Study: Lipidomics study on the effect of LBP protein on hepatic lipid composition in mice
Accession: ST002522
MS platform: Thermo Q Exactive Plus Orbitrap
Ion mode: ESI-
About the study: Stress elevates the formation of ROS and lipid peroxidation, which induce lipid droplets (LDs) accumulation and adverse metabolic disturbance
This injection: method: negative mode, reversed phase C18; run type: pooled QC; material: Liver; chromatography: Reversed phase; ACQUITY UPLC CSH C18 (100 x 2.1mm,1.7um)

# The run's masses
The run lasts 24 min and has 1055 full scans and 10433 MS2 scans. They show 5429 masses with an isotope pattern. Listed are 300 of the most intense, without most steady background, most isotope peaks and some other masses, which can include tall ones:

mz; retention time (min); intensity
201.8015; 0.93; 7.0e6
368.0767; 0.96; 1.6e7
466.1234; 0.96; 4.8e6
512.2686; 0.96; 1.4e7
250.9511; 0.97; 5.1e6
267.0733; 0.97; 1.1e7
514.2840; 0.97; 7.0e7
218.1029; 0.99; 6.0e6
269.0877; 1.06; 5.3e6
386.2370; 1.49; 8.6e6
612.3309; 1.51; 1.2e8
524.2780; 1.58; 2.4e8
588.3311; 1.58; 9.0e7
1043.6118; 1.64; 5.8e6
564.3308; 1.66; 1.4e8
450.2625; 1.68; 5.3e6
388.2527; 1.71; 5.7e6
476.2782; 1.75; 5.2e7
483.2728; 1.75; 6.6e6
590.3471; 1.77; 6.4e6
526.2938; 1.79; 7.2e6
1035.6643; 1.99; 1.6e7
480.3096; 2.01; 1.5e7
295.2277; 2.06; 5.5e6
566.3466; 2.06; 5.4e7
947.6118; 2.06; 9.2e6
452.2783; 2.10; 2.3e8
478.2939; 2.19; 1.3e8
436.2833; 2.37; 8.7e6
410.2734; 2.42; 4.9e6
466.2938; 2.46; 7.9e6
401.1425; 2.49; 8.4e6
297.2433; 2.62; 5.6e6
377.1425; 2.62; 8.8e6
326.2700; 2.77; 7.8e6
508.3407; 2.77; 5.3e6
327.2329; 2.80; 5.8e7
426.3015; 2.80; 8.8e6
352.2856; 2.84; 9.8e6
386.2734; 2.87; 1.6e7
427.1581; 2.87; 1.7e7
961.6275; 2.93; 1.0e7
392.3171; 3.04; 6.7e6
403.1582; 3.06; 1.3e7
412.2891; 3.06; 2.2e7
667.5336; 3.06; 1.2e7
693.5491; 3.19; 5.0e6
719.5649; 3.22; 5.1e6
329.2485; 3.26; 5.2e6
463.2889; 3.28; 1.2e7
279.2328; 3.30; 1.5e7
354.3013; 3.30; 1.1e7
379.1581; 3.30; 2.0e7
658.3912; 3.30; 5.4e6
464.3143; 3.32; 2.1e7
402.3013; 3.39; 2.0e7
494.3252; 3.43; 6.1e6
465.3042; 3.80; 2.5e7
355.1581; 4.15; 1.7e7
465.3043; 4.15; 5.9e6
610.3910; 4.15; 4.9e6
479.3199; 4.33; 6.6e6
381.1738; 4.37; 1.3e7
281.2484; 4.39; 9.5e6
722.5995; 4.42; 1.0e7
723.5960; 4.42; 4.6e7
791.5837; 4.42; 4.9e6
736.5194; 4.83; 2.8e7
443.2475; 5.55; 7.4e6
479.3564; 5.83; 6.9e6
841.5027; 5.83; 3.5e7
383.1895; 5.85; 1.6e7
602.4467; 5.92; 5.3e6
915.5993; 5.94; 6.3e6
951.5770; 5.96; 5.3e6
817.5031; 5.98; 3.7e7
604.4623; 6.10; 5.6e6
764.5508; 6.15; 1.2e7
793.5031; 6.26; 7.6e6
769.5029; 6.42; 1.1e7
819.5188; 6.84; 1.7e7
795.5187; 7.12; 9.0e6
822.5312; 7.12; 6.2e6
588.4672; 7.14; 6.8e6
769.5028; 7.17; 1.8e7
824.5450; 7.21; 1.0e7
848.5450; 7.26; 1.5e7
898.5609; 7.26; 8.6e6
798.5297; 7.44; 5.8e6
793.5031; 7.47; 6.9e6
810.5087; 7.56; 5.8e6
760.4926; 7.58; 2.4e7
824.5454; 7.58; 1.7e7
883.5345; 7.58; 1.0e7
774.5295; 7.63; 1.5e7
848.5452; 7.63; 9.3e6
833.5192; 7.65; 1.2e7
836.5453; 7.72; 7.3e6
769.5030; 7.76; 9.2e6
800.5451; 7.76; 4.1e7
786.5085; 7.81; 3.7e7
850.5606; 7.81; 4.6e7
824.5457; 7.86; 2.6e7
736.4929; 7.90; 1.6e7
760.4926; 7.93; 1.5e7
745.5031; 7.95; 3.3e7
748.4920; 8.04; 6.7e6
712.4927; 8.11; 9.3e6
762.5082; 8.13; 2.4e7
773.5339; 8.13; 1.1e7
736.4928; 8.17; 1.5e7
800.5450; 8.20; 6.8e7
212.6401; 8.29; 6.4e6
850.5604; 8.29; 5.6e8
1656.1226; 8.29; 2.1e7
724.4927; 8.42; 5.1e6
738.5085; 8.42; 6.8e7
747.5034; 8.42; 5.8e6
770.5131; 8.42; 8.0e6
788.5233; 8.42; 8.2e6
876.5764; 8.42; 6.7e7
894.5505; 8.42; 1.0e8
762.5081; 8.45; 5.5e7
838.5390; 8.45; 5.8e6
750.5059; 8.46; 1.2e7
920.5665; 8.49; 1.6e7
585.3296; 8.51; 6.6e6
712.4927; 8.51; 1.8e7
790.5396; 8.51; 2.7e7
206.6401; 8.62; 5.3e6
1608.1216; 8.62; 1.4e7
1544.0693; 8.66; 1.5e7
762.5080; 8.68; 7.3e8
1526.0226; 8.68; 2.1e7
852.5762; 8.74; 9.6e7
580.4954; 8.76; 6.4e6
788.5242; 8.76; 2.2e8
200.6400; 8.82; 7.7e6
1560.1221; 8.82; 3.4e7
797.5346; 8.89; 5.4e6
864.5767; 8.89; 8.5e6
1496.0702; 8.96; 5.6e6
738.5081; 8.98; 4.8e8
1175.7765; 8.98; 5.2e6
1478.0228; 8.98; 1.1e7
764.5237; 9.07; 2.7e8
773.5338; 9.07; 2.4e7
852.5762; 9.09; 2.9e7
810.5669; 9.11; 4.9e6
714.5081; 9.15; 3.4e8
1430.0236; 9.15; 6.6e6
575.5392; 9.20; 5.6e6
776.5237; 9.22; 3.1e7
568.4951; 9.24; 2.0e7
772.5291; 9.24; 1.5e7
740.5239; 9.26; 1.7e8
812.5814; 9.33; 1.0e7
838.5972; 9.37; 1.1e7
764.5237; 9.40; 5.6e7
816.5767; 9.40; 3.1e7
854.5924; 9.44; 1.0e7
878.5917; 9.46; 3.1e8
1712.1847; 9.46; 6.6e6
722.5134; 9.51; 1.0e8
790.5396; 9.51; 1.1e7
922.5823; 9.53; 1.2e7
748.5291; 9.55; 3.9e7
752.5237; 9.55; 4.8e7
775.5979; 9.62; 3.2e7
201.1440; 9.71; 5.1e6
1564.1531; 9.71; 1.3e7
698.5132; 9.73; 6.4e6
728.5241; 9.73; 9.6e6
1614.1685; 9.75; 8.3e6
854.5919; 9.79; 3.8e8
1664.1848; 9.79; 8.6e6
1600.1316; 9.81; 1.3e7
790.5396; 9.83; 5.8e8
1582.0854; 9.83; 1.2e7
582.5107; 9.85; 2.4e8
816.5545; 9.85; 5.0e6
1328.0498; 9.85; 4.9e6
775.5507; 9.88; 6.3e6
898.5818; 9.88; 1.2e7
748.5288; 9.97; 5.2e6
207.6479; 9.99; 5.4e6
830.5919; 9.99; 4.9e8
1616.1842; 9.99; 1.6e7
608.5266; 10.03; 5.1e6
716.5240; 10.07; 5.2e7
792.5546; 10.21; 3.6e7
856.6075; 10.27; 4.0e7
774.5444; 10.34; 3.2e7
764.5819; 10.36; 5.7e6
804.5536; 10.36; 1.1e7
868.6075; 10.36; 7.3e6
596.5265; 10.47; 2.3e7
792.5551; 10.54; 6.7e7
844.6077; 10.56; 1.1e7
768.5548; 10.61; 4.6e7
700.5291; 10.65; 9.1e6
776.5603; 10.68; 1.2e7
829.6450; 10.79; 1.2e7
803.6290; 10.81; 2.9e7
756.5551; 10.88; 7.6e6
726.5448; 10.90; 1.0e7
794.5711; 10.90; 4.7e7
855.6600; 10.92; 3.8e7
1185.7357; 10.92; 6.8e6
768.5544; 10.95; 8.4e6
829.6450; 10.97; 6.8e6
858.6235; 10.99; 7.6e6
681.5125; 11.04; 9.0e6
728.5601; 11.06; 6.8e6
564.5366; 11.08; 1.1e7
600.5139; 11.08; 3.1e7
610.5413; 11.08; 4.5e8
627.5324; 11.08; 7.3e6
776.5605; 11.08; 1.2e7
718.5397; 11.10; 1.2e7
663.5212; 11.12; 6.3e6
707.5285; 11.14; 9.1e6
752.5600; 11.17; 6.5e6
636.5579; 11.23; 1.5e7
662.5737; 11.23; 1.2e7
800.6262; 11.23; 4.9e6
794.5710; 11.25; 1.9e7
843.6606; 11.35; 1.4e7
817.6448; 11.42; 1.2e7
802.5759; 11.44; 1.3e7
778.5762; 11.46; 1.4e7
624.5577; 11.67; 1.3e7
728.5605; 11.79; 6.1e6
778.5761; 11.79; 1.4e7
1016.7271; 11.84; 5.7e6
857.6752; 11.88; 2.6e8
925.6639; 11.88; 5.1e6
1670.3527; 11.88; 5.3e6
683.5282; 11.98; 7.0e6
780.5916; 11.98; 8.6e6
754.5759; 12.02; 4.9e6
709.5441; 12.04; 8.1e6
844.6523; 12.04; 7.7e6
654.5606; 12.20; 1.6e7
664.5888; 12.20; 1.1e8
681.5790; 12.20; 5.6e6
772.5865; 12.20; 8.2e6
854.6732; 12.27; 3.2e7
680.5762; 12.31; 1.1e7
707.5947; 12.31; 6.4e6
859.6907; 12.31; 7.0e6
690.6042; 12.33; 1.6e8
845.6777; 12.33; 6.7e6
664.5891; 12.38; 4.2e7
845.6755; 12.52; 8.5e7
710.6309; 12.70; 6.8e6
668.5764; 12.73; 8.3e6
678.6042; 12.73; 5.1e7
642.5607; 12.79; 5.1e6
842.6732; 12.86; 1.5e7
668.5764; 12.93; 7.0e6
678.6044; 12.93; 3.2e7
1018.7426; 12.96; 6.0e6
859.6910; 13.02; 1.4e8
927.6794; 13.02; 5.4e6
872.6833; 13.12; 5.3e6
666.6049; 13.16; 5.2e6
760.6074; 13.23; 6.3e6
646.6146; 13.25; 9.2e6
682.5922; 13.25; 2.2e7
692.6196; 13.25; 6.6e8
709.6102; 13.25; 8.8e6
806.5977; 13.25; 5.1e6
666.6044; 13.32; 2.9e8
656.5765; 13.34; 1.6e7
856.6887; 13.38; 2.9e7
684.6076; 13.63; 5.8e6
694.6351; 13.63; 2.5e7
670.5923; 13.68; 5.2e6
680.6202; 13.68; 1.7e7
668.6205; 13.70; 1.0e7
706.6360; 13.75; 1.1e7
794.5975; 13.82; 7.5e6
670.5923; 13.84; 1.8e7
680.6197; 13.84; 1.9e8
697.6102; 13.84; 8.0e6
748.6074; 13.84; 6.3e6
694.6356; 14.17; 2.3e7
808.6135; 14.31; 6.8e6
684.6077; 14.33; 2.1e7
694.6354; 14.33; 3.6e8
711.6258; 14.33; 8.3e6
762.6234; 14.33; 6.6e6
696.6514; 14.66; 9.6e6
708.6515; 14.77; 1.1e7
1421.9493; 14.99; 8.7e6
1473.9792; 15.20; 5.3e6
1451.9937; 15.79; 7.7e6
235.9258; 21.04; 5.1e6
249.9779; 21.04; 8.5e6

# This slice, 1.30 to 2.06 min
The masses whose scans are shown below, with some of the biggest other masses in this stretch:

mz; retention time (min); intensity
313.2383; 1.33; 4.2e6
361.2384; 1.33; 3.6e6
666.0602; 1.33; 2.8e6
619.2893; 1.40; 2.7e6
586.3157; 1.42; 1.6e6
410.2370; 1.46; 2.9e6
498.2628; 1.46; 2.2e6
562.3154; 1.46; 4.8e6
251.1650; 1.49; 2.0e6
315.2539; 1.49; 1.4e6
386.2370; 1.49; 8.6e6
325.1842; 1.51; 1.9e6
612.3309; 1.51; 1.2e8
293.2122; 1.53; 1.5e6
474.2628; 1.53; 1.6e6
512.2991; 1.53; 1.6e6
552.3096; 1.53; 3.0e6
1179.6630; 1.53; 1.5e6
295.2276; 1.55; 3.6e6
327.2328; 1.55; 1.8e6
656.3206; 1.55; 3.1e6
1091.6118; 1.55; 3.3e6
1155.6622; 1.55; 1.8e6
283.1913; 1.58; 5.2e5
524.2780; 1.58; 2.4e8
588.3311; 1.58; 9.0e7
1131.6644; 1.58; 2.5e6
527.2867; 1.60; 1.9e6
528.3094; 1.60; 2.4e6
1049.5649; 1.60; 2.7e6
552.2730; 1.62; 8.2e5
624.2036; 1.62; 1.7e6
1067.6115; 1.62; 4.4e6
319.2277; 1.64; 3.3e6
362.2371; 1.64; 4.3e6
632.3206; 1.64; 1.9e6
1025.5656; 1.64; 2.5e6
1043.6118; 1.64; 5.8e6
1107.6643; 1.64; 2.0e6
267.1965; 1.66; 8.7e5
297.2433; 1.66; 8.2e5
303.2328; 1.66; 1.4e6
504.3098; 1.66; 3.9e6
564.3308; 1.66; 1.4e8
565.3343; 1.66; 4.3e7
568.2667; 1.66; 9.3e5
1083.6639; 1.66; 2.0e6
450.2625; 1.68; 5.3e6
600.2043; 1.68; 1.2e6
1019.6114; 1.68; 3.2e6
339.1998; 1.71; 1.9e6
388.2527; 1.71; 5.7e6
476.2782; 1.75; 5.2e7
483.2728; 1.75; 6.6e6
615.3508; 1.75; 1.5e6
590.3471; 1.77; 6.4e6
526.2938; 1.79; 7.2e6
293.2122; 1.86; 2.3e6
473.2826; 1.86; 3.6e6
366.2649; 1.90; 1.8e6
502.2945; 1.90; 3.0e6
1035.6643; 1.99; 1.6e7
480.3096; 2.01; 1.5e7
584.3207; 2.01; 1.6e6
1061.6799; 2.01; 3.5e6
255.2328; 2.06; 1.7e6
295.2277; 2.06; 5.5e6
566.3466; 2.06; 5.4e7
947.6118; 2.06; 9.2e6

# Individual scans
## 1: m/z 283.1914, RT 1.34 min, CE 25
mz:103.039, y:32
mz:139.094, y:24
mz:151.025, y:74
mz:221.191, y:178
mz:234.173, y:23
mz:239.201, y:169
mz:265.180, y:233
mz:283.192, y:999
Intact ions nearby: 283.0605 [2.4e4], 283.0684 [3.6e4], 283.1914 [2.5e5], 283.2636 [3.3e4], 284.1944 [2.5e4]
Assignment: C16H27O4-; most likely C16H28O4 as [M-H]-. No structure assigned. Confidence 0.97.
Peak formulas, by exact mass: m/z 283.192 C16H27O4- precursor | m/z 265.180 C16H25O3- (H2O lost) | m/z 239.201 C15H27O2- (CO2 lost) | m/z 221.191 C15H25O- (CH2O3 lost) | m/z 103.039 C4H7O3- (C12H20O lost)

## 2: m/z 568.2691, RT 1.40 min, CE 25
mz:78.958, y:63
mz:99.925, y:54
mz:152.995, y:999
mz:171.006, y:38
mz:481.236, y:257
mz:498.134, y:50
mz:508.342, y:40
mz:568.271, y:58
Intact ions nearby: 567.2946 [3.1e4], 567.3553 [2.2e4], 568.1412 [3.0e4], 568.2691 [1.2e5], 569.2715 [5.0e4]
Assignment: Tentative composition C28H43NO9P-. This ion alone may not settle the call. Confidence 0.79.
Peak formulas, by exact mass: m/z 568.271 C28H43NO9P- precursor | m/z 481.236 C25H38O7P- (C3H5NO2 lost) | m/z 152.995 C3H6O5P-

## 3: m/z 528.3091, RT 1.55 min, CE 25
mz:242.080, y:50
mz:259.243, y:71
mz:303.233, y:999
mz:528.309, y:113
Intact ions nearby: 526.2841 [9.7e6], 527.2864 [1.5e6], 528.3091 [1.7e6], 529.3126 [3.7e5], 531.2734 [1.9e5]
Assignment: C27H47NO7P-; most likely C27H48NO7P as [M-H]-. No structure assigned. Confidence 0.99. Class: Glycerophospholipids.
Peak formulas, by exact mass: m/z 528.309 C27H47NO7P- precursor | m/z 303.233 C20H31O2- | m/z 259.243 C19H31- | m/z 242.080 C7H17NO6P-

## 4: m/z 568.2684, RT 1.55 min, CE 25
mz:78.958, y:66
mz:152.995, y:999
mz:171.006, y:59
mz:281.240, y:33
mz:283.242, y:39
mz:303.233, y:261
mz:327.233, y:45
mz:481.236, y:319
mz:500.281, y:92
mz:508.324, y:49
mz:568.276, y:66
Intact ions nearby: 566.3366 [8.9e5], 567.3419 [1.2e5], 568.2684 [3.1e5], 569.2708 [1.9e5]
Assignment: Tentative composition C28H43NO9P-. Confidence 0.75.
Peak formulas, by exact mass: m/z 481.236 C25H38O7P- (C3H5NO2 lost) | m/z 327.233 C22H31O2- | m/z 303.233 C20H31O2- | m/z 171.006 C3H8O6P- | m/z 152.995 C3H6O5P- | m/z 78.958 O3P-

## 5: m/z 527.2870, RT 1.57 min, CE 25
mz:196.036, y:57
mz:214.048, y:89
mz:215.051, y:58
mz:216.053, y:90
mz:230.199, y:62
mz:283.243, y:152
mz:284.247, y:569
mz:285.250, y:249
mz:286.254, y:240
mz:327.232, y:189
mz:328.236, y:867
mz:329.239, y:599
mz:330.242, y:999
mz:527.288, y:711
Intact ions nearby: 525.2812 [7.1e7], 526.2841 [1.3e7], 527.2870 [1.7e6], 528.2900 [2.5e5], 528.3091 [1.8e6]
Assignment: Formula candidates: C22H48N4O4PS2- 0.14. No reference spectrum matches.

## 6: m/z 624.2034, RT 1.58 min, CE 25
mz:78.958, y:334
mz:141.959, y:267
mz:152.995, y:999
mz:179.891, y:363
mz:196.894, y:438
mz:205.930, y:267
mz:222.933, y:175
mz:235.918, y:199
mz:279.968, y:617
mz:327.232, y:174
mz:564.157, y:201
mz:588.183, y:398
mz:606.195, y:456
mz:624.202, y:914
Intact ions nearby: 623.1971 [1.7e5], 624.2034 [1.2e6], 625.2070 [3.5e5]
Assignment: Ion C30H37Cl2FN3O6-; neutral C30H38Cl2FN3O6, RDBE 12; structure open.
Peak formulas, by exact mass: m/z 624.202 C30H37Cl2FN3O6- precursor | m/z 606.195 C30H35Cl2FN3O5- (H2O lost) | m/z 588.183 C30H33Cl2FN3O4- (2 H2O lost) | m/z 327.232 C22H31O2- | m/z 279.968 C11H4Cl2N3O2- | m/z 222.933 C2H2Cl2FN2O5-

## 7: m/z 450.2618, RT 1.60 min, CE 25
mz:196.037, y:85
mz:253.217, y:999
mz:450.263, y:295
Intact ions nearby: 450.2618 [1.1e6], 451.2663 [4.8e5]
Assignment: Tentatively the lipid LPE 16:1 (C21H42NO7P, [M-H]-). Confidence 0.64.
Peak formulas, by exact mass: m/z 450.263 C21H41NO7P- precursor | m/z 253.217 C16H29O2- (C5H12NO5P lost) | m/z 196.037 C5H11NO5P-

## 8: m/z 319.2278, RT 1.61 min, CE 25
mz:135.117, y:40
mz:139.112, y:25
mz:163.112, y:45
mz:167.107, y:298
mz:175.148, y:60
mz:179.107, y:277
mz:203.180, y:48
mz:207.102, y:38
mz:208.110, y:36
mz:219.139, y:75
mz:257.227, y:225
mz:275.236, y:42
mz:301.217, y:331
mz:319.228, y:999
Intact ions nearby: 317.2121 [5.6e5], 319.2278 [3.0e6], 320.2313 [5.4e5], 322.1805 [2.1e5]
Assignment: Composition C20H31O3-; not identified further. Confidence 1.00. Class: Fatty Acyls.
Peak formulas, by exact mass: m/z 319.228 C20H31O3- precursor | m/z 301.217 C20H29O2- (H2O lost) | m/z 257.227 C19H29- (CH2O3 lost) | m/z 219.139 C14H19O2- (C6H12O lost) | m/z 208.110 C12H16O3-• | m/z 207.102 C12H15O3- (C8H16 lost) | m/z 203.180 C15H23- (C5H8O3 lost) | m/z 179.107 C11H15O2- (C9H16O lost) | m/z 175.148 C13H19- (C7H12O3 lost) | m/z 167.107 C10H15O2- (C10H16O lost) | m/z 163.112 C11H15O- (C9H16O2 lost) | m/z 135.117 C10H15- (C10H16O3 lost)

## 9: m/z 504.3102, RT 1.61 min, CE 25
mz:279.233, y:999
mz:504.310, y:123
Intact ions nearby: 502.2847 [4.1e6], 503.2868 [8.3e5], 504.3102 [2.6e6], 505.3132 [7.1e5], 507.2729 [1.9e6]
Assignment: C25H47NO7P-; most likely C25H48NO7P as [M-H]-. No structure assigned. Confidence 0.99. Class: Glycerophospholipids.
Peak formulas, by exact mass: m/z 504.310 C25H47NO7P- precursor | m/z 279.233 C18H31O2-
Ranked candidates for C25H48NO7P [M-H]-: 13% CCCCCC=CCC=CCCCCCCCC(=O)OCC(O)COP(=O)(O)OCCN(C)C (in silico) | 13% CCCCCC=CCC=CCCCCCCCC(=O)OC(CO)COP(=O)(O)OCCN(C)C | 74% none of these

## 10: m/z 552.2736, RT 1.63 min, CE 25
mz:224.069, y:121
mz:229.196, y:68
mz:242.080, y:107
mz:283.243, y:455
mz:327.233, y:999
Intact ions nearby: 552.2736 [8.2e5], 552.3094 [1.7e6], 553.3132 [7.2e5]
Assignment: Formula candidates: C28H43NO8P- 0.76. If right, neutral C28H44NO8P, [M-H]-. If C28H43NO8P-: assigned product ions: 327.233 C22H31O2-, 283.243 C21H31-, 242.080 C7H17NO6P-, 229.196 C17H25-, 224.069 C7H15NO5P-. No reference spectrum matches. The spectrum may be mixed.

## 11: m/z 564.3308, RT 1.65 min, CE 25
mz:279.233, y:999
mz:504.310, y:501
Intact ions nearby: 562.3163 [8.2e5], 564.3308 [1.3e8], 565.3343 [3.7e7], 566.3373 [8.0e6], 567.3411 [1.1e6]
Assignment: C27H51NO9P-; most likely C26H50NO7P as [M+HCOO]-. No structure assigned. Confidence 1.00. Class: Glycerophospholipids.
Peak formulas, by exact mass: m/z 504.310 C25H47NO7P- (C2H4O2 lost) | m/z 279.233 C18H31O2-

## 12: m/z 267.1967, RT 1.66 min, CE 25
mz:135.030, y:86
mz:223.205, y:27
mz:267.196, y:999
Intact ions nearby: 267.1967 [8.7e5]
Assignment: Tentative composition C16H27O3-. This scan alone may not settle the call.

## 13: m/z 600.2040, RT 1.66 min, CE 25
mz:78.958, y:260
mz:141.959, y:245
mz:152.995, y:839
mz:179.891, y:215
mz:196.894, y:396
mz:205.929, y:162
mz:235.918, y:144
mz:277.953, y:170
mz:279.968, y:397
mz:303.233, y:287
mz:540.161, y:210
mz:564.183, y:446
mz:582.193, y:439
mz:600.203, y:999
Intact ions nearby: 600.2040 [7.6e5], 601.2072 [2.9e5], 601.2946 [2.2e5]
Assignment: Precursor loses H2O to 582.193, 2 H2O to 564.183. No formula scored well. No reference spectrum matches.

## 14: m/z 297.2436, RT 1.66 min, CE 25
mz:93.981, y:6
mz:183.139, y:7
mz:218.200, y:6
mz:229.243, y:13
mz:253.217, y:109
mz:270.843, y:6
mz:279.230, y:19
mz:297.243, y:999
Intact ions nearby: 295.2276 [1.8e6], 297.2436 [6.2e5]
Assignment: Composition C18H33O3-; not identified further. This scan alone may not settle the call. Confidence 0.95.
Peak formulas, by exact mass: m/z 297.243 C18H33O3- precursor | m/z 253.217 C16H29O2- (C2H4O lost) | m/z 183.139 C11H19O2- (C7H14O lost)

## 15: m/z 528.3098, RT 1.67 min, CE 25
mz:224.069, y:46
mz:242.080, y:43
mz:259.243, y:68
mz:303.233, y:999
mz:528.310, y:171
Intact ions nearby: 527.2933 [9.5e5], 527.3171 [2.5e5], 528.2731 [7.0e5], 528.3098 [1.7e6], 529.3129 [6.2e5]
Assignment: Composition C27H47NO7P-; not identified further. Confidence 1.00. Class: Glycerophospholipids.
Peak formulas, by exact mass: m/z 528.310 C27H47NO7P- precursor | m/z 303.233 C20H31O2- | m/z 259.243 C19H31- | m/z 242.080 C7H17NO6P- | m/z 224.069 C7H15NO5P-

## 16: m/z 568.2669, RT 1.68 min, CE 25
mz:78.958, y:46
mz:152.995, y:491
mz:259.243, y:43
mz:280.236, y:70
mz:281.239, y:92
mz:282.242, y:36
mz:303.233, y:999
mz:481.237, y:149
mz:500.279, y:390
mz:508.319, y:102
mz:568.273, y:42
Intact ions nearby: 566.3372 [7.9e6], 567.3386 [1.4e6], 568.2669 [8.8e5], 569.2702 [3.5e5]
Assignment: Probably LPS 22:6, C28H44NO9P, as [M-H]-. Confidence 0.72.
Peak formulas, by exact mass: m/z 568.273 C28H43NO9P- precursor | m/z 303.233 C20H31O2- | m/z 259.243 C19H31- | m/z 152.995 C3H6O5P-

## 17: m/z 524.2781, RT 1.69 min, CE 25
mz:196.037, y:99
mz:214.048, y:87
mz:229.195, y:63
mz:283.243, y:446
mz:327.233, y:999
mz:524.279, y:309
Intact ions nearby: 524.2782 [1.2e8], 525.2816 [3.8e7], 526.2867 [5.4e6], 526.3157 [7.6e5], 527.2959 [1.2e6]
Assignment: [M-H]- of LPE 22:6, C27H44NO7P (rule-based lipid annotation).
Peak formulas, by exact mass: m/z 524.279 C27H43NO7P- precursor | m/z 327.233 C22H31O2- (C5H12NO5P lost) | m/z 283.243 C21H31- | m/z 229.195 C17H25- | m/z 214.048 C5H13NO6P- | m/z 196.037 C5H11NO5P-

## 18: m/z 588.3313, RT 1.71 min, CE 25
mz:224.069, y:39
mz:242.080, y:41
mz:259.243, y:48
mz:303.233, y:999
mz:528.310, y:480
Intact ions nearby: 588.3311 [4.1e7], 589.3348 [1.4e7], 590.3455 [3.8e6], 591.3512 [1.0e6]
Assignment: Lipid: LPC 20:4 (C28H50NO7P, [M+HCOO]-).
Peak formulas, by exact mass: m/z 528.310 C27H47NO7P- (C2H4O2 lost) | m/z 303.233 C20H31O2- | m/z 259.243 C19H31- | m/z 242.080 C7H17NO6P-

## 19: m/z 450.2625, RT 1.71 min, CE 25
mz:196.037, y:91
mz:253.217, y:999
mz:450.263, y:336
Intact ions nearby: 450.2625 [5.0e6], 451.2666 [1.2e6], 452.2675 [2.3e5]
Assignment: Tentatively the lipid LPE 16:1 (C21H42NO7P, [M-H]-). Confidence 0.64.
Peak formulas, by exact mass: m/z 450.263 C21H41NO7P- precursor | m/z 253.217 C16H29O2- (C5H12NO5P lost) | m/z 196.037 C5H11NO5P-

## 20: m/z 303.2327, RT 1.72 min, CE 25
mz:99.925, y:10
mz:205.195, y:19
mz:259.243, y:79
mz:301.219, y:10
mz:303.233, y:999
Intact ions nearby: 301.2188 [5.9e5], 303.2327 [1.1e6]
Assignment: Elutes with scan 16, which has this ion among its fragments, so it may be a piece broken off in the ion source. From this scan alone: Lipid FA 20:4 (C20H32O2, [M-H]-); chains and positions are not fixed. Confidence 0.94.
Peak formulas, by exact mass: m/z 303.233 C20H31O2- precursor | m/z 259.243 C19H31- (CO2 lost) | m/z 205.195 C15H25- (C5H6O2 lost)

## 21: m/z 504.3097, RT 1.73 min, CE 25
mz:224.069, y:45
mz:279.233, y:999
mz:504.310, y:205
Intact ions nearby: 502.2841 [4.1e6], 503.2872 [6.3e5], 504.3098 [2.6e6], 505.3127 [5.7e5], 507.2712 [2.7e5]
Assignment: Elutes with scan 11, which has this ion among its fragments, so it may be a piece formed before the scan. Going by this scan only: C25H47NO7P-; most likely C25H48NO7P as [M-H]-. No structure assigned. Confidence 0.99. Class: Glycerophospholipids.
Peak formulas, by exact mass: m/z 504.310 C25H47NO7P- precursor | m/z 279.233 C18H31O2- | m/z 224.069 C7H15NO5P-
Ranked candidates for C25H48NO7P [M-H]-: 13% CCCCCC=CCC=CCCCCCCCC(=O)OCC(O)COP(=O)(O)OCCN(C)C (in silico) | 13% CCCCCC=CCC=CCCCCCCCC(=O)OC(CO)COP(=O)(O)OCCN(C)C | 74% none of these

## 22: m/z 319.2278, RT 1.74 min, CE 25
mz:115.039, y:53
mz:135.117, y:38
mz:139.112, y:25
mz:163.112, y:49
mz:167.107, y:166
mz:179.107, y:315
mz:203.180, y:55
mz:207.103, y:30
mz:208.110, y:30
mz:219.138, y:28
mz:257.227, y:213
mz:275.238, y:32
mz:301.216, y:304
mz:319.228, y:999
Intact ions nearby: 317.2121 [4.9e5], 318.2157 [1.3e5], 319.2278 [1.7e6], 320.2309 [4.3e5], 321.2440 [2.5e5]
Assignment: C20H32O3, [M-H]-: FA 20:4;O or an isomer (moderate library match). Belongs to fatty acid.
Peak formulas, by exact mass: m/z 319.228 C20H31O3- precursor | m/z 301.216 C20H29O2- (H2O lost) | m/z 275.238 C19H31O- (CO2 lost) | m/z 257.227 C19H29- (CH2O3 lost) | m/z 207.103 C12H15O3- (C8H16 lost) | m/z 203.180 C15H23- (C5H8O3 lost) | m/z 179.107 C11H15O2- (C9H16O lost) | m/z 163.112 C11H15O- (C9H16O2 lost) | m/z 139.112 C9H15O- (C11H16O2 lost) | m/z 135.117 C10H15- (C10H16O3 lost)

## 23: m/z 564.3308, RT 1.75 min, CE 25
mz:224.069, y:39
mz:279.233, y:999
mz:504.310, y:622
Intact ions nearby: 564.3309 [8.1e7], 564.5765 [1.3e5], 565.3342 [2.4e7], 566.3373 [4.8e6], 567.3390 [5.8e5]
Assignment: C27H51NO9P-; most likely C26H50NO7P as [M+HCOO]-. No structure assigned. Confidence 1.00. Class: Glycerophospholipids.
Peak formulas, by exact mass: m/z 504.310 C25H47NO7P- (C2H4O2 lost) | m/z 279.233 C18H31O2-

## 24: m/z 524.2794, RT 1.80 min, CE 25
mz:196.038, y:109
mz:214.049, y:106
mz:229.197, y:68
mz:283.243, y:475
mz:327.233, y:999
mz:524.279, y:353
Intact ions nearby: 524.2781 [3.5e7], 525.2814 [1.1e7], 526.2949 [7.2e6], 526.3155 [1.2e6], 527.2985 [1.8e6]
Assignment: lysophosphatidylethanolamine; LPE 22:6; C27H44NO7P; [M-H]-.
Peak formulas, by exact mass: m/z 524.279 C27H43NO7P- precursor | m/z 327.233 C22H31O2- (C5H12NO5P lost) | m/z 283.243 C21H31- | m/z 229.197 C17H25- | m/z 214.049 C5H13NO6P- | m/z 196.038 C5H11NO5P-

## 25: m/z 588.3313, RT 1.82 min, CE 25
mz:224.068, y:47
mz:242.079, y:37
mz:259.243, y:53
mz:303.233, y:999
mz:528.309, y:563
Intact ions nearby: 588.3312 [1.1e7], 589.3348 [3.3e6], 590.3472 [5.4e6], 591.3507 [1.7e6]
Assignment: Level 3: LPC 20:4 | C28H50NO7P | [M+HCOO]-. Double-bond position and branching are not determined.
Peak formulas, by exact mass: m/z 528.309 C27H47NO7P- (C2H4O2 lost) | m/z 303.233 C20H31O2- | m/z 259.243 C19H31- | m/z 224.068 C7H15NO5P-

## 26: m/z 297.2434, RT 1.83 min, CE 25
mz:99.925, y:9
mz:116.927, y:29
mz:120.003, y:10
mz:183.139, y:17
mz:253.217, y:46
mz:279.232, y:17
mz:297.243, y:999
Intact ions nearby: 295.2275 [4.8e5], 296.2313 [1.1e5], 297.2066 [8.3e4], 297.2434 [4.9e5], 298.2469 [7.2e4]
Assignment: Composition C18H33O3-; not identified further. Confidence 0.97. Class: Fatty Acyls.
Peak formulas, by exact mass: m/z 297.243 C18H33O3- precursor | m/z 279.232 C18H31O2- (H2O lost) | m/z 253.217 C16H29O2- (C2H4O lost) | m/z 183.139 C11H19O2- (C7H14O lost)

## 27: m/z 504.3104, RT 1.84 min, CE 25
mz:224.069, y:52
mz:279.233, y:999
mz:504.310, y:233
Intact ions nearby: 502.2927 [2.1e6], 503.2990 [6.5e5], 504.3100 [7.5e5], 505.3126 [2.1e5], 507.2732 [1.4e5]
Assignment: Elutes with scan 11, whose fragments include this mass, so it may be a piece broken off in the ion source. From this scan alone: C25H47NO7P-; most likely C25H48NO7P as [M-H]-. No structure assigned. Confidence 0.99. Class: Glycerophospholipids.
Peak formulas, by exact mass: m/z 504.310 C25H47NO7P- precursor | m/z 279.233 C18H31O2- | m/z 224.069 C7H15NO5P-
Ranked candidates for C25H48NO7P [M-H]-: 13% CCCCCC=CCC=CCCCCCCCC(=O)OCC(O)COP(=O)(O)OCCN(C)C (in silico) | 13% CCCCCC=CCC=CCCCCCCCC(=O)OC(CO)COP(=O)(O)OCCN(C)C | 74% none of these

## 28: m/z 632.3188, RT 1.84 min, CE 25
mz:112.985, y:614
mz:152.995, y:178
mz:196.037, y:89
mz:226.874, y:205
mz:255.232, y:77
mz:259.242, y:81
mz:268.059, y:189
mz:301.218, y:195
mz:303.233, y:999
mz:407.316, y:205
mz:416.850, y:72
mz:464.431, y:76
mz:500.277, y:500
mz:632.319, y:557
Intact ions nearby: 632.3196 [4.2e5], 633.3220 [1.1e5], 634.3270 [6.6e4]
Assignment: Elutes with scan 11, and together they fit one molecule, C26H50NO7P, as [M+HCOO]- there and [M+HCOO+HCOONa]- here. So this ion is probably C28H52NNaO11P-.
Peak formulas, by exact mass: m/z 632.319 C28H52NNaO11P- precursor | m/z 500.277 C25H43NO7P- | m/z 407.316 C25H43O4- | m/z 303.233 C20H31O2- | m/z 301.218 C20H29O2- | m/z 255.232 C16H31O2- | m/z 112.985 C2H2NaO4-

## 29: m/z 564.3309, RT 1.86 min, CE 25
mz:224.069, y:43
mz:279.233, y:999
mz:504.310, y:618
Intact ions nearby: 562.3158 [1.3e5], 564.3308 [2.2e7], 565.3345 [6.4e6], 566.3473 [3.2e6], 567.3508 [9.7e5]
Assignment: C27H51NO9P-; most likely C26H50NO7P as [M+HCOO]-. No structure assigned. Confidence 1.00. Class: Glycerophospholipids.
Peak formulas, by exact mass: m/z 504.310 C25H47NO7P- (C2H4O2 lost) | m/z 279.233 C18H31O2- | m/z 224.069 C7H15NO5P-

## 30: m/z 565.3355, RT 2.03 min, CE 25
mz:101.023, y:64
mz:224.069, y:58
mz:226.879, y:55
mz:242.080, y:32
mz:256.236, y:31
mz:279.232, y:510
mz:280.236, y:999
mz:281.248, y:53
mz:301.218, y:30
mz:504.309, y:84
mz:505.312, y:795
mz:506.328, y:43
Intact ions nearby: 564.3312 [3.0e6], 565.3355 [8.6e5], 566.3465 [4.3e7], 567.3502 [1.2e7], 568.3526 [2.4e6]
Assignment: Composition C27H51NO9P-; not identified further. What was isolated is the M+1 isotope of that ion.

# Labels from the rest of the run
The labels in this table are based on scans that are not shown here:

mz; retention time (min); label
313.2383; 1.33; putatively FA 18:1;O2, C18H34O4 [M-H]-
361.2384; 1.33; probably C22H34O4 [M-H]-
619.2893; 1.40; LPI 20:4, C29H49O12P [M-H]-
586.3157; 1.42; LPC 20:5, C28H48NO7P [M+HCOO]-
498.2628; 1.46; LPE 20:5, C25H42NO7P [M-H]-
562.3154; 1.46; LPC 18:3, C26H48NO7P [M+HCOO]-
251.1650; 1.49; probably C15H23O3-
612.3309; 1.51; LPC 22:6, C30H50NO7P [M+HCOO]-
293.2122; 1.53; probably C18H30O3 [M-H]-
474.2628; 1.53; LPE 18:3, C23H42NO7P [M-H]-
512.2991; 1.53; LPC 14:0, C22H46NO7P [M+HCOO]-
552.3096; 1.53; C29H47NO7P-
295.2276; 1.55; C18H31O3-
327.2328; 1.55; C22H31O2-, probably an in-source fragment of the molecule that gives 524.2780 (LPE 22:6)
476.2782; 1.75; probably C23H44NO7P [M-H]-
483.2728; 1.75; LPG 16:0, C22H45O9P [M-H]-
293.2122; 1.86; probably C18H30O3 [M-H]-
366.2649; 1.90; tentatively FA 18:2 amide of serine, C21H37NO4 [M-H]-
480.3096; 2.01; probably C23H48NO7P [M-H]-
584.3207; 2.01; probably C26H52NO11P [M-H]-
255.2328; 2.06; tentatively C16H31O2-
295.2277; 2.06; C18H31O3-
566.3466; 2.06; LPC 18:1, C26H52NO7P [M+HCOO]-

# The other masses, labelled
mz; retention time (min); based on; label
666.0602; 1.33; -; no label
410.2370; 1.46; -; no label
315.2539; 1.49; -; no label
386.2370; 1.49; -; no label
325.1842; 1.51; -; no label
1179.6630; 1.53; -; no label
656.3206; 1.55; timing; probably [M+HCOO+HCOONa]- of the molecule that gives 588.3311 (LPC 20:4)
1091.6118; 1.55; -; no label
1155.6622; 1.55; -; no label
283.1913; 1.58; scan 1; probably C16H28O4 [M-H]-
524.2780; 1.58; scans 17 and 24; LPE 22:6, C27H44NO7P [M-H]-
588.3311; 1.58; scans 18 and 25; LPC 20:4, C28H50NO7P [M+HCOO]-
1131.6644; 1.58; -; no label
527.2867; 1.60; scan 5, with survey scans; probably an isotope peak of 524.2780
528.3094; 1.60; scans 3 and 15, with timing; C27H47NO7P-, probably an in-source fragment of the molecule that gives 588.3311 (LPC 20:4)
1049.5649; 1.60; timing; probably [2M-H]- of the molecule that gives 524.2780 (LPE 22:6)
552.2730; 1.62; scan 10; no label
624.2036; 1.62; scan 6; C30H37Cl2FN3O6-
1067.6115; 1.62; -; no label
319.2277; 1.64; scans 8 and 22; tentatively FA 20:4;O or an isomer, C20H32O3 [M-H]-
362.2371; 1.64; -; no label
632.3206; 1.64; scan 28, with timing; probably [M+HCOO+HCOONa]- of the molecule that gives 564.3308 (C26H50NO7P)
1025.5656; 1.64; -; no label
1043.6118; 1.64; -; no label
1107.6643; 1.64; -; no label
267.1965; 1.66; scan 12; tentatively C16H27O3-
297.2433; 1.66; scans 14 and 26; probably C18H33O3-
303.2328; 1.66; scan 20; FA 20:4, C20H32O2 [M-H]-
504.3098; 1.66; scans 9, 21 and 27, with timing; C25H47NO7P-, probably an in-source fragment of the molecule that gives 564.3308 (C26H50NO7P)
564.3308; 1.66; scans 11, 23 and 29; probably C26H50NO7P [M+HCOO]-
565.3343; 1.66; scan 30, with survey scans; probably an isotope peak of 564.3308
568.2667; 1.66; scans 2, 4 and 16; likely LPS 22:6, C28H44NO9P [M-H]-
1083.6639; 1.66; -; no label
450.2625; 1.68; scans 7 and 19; tentatively LPE 16:1, C21H42NO7P [M-H]-
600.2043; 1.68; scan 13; no label
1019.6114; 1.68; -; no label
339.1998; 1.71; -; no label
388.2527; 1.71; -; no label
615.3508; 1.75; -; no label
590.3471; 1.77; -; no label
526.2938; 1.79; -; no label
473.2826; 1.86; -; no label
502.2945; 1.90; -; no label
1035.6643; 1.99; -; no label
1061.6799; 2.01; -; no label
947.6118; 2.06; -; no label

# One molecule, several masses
- At 1.58 min, 3 masses probably come from one molecule, LPE 22:6 (C27H44NO7P): 524.2780 [M-H]-, 1049.5649 [2M-H]- and 327.2328 fragment.
- At 1.58 min, 3 masses probably come from one molecule, LPC 20:4 (C28H50NO7P): 588.3311 [M+HCOO]-, 656.3206 [M+HCOO+HCOONa]- and 528.3094 fragment.
- At 1.66 min, 3 masses probably come from one molecule, C26H50NO7P: 564.3308 [M+HCOO]-, 632.3206 [M+HCOO+HCOONa]- and 504.3098 fragment.